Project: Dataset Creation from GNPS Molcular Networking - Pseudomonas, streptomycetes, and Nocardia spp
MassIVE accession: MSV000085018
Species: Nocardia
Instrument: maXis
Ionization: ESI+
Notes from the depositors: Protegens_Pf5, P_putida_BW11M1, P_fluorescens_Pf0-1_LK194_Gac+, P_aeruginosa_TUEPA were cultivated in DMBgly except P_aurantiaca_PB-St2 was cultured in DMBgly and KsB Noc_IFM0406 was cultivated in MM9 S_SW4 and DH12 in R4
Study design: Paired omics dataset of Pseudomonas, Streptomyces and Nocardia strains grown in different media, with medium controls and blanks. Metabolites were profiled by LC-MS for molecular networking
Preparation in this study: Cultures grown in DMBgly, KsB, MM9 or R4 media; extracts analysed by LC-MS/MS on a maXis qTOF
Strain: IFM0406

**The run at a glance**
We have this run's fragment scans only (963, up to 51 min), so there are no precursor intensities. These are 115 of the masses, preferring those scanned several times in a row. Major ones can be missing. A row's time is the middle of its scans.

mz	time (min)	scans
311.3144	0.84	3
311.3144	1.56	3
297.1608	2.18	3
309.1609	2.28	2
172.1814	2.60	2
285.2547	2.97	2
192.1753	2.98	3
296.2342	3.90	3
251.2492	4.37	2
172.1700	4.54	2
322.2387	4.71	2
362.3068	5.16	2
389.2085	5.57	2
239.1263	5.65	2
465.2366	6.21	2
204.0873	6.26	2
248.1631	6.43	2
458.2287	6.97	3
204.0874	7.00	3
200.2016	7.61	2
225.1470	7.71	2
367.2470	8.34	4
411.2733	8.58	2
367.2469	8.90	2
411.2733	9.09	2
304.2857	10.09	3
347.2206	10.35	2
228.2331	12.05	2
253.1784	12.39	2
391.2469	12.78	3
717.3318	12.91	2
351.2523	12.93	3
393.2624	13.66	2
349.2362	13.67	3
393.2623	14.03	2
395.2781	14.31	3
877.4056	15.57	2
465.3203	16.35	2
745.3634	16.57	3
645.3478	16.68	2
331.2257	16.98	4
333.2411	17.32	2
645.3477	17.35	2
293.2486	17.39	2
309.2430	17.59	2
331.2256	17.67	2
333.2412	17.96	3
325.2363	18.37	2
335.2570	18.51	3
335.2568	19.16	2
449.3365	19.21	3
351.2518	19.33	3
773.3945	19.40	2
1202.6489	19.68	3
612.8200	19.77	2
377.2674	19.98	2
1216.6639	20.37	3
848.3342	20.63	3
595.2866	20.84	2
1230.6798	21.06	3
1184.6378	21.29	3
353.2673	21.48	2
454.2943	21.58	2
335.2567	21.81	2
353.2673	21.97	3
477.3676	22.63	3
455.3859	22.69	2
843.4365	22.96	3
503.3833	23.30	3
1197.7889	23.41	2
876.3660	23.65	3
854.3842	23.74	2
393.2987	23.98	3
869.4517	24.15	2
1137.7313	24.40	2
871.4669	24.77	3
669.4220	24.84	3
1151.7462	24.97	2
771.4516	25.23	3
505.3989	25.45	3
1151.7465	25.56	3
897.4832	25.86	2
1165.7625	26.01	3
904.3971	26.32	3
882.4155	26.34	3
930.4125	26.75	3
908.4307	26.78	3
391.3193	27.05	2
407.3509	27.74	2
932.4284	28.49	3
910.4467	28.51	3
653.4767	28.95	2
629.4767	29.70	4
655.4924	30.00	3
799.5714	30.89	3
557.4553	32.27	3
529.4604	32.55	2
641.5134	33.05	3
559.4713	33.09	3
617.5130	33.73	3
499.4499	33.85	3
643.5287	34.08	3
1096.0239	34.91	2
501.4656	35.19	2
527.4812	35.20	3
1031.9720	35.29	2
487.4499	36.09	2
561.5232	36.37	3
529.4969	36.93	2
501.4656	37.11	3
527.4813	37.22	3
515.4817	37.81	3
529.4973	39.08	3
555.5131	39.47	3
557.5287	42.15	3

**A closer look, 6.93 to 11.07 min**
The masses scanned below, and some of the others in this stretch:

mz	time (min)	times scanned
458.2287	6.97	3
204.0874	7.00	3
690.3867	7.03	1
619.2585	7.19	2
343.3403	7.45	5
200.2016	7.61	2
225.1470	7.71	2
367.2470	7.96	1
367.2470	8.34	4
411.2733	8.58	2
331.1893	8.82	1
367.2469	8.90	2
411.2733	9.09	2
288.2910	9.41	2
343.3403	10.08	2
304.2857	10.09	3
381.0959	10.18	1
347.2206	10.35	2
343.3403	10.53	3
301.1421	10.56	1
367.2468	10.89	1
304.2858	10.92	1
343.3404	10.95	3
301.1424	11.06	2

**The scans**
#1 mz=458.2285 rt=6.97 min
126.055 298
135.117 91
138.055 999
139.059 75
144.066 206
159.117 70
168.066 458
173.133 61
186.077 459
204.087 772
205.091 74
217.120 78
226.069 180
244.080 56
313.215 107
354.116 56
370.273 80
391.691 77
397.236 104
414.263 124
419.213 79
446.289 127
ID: By mass alone: 173.133 C13H17+, 168.066 C8H10NO3+, 159.117 C12H15+, 144.066 C6H10NO3+, 135.117 C10H15+. Tentative formulas, best first: C24H32N3O6+, score 0.30.

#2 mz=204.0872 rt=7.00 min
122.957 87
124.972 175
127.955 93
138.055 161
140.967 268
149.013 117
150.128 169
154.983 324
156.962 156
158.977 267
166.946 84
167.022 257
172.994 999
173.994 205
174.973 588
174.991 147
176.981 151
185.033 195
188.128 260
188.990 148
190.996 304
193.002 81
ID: No confident match or formula.

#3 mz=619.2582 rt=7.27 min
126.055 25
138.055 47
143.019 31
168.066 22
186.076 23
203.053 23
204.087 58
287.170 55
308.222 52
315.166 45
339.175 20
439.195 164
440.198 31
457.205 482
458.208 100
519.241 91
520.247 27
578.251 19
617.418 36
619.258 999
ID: Neutral losses: C6H10O5 to 457.205, C6H12O6 to 439.195.

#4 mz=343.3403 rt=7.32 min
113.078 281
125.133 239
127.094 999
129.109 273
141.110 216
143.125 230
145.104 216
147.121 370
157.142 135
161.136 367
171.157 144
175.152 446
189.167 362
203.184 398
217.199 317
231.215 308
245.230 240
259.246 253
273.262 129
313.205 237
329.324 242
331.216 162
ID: By mass alone: 125.133 C9H17+.

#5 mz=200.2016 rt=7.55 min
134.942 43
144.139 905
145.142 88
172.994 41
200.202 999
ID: Ion C12H26NO+, likely [M+H]+ of C12H25NO; structure open. (p = 0.97).
Annotated peaks:
144.139 C8H18NO+ (loss of C4H8)
200.202 C12H26NO+ (precursor)

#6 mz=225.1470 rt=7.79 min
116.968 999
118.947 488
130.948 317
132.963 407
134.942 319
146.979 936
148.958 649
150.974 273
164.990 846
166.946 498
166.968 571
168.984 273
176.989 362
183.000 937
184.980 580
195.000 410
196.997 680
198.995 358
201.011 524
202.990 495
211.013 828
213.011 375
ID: No confident match or formula.

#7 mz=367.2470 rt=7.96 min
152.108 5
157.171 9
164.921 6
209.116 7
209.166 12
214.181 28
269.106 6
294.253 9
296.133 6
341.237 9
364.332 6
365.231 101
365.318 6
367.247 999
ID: By mass alone: 157.171 C9H21N2+, 152.108 C9H14NO+.

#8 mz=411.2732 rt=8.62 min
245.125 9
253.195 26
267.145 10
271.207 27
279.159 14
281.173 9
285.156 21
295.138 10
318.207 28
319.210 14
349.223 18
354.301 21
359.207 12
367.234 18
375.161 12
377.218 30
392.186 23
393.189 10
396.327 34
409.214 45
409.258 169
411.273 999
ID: Tentative composition C23H39O6+.

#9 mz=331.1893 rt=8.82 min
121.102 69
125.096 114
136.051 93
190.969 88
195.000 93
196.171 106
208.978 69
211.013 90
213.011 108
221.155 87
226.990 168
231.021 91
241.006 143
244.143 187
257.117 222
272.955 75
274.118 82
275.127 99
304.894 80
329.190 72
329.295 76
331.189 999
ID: Tentative composition C20H27O4+.

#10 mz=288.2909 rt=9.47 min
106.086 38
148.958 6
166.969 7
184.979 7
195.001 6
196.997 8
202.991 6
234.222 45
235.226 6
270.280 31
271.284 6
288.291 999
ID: Neutral losses: H2O to 270.280. By mass alone: 106.086 C4H12NO2+.

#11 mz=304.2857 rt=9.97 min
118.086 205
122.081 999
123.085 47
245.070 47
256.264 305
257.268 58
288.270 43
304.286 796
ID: Tentative formulas, best first: C17H38NO3+, score 0.65. If C17H38NO3+: assigned product ions: 256.264 C16H34NO+, 122.081 C4H12NO3+, 118.086 C5H12NO2+.

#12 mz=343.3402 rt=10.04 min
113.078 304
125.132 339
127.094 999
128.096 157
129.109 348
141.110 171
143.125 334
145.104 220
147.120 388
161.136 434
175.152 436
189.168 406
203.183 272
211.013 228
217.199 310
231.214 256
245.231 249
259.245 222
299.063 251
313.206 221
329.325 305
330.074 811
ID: By mass alone: 125.132 C9H17+.

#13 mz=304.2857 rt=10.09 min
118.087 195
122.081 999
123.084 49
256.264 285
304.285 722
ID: Tentatively N,N-bis(2-hydroxyethyl)tridecan-1-amine oxide, CCCCCCCCCCCCC[N+]([O-])(CCO)CCO or a related isomer (C17H37NO3, [M+H]+). (p = 0.67).
Annotated peaks:
118.087 C5H12NO2+
122.081 C4H12NO3+
256.264 C16H34NO+ (loss of CH4O2)
304.285 C17H38NO3+ (precursor)

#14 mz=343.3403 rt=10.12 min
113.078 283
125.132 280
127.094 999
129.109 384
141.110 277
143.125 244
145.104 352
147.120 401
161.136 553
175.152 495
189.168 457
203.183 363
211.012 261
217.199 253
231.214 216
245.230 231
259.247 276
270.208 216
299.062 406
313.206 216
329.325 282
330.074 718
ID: By mass alone: 125.132 C9H17+.

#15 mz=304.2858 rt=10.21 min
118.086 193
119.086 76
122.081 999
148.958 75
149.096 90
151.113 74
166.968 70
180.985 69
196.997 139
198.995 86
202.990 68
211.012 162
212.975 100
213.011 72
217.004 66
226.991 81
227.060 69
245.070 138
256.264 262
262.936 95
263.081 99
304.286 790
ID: Tentatively N,N-bis(2-hydroxyethyl)tridecan-1-amine oxide, CCCCCCCCCCCCC[N+]([O-])(CCO)CCO or a related isomer (C17H37NO3, [M+H]+). This scan alone may not settle the call. (p = 0.55).
Annotated peaks:
118.086 C5H12NO2+
119.086 C9H11+
122.081 C4H12NO3+
151.113 C10H15O+
256.264 C16H34NO+ (loss of CH4O2)
304.286 C17H38NO3+ (precursor)

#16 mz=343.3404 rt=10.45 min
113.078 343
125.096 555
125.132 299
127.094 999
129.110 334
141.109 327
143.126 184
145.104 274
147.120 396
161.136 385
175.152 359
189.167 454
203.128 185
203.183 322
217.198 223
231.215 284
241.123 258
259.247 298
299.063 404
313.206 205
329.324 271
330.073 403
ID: By mass alone: 125.132 C9H17+.

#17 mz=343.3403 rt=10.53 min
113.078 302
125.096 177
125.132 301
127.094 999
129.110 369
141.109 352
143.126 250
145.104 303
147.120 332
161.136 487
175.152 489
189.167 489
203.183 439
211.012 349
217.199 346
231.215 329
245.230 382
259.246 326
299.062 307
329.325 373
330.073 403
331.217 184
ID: By mass alone: 125.132 C9H17+.

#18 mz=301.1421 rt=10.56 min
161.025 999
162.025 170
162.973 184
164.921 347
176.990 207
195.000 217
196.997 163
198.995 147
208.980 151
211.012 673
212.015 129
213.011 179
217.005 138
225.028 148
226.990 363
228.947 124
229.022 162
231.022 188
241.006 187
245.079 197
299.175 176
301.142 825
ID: Neutral losses: C4H8 to 245.079.

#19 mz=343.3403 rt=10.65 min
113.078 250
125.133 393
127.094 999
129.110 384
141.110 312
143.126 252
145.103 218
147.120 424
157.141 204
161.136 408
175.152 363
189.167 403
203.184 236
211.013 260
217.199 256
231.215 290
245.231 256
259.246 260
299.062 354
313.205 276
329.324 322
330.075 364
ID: By mass alone: 125.133 C9H17+.

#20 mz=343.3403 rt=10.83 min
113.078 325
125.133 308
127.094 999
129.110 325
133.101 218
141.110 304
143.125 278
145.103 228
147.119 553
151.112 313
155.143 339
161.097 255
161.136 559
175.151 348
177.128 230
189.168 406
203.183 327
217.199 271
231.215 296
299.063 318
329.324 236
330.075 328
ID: By mass alone: 133.101 C10H13+, 125.133 C9H17+.

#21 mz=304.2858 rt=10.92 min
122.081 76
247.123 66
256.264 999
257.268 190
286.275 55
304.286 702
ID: Tentatively N,N-bis(2-hydroxyethyl)tridecan-1-amine oxide, CCCCCCCCCCCCC[N+]([O-])(CCO)CCO or a related isomer (C17H37NO3, [M+H]+). (p = 0.68).
Annotated peaks:
122.081 C4H12NO3+
256.264 C16H34NO+ (loss of CH4O2)
286.275 C17H36NO2+ (loss of H2O)
304.286 C17H38NO3+ (precursor)

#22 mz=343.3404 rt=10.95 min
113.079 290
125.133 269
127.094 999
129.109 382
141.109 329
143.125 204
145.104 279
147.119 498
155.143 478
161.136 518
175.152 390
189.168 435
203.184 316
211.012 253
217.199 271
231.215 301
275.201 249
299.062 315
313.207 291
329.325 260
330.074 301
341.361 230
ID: By mass alone: 125.133 C9H17+.

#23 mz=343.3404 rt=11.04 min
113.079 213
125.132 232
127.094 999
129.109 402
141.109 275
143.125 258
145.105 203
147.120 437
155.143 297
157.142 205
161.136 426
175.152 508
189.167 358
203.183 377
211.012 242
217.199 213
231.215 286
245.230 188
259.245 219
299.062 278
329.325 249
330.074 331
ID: By mass alone: 125.132 C9H17+.

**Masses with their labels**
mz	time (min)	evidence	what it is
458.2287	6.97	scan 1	no label
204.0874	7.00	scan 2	no label
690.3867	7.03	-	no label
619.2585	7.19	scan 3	no label
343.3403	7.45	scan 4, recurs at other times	no label (perhaps background, or a peak's tail)
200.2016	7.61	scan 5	probably C12H25NO [M+H]+
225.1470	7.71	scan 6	no label
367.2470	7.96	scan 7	no label
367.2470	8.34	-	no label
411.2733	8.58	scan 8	tentatively C23H39O6+
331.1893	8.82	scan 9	tentatively C20H27O4+
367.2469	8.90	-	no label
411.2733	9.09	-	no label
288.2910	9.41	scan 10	no label
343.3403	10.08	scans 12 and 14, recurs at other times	no label (perhaps background, or a peak's tail)
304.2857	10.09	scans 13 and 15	tentatively N,N-bis(2-hydroxyethyl)tridecan-1-amine oxide or an isomer, C17H37NO3 [M+H]+, usually a lab contaminant
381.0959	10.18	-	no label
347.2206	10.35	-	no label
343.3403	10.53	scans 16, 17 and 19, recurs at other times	no label (perhaps background, or a peak's tail)
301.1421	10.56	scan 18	no label
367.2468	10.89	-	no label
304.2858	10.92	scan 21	tentatively N,N-bis(2-hydroxyethyl)tridecan-1-amine oxide or an isomer, C17H37NO3 [M+H]+, usually a lab contaminant
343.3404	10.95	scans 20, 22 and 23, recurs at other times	no label (perhaps background, or a peak's tail)
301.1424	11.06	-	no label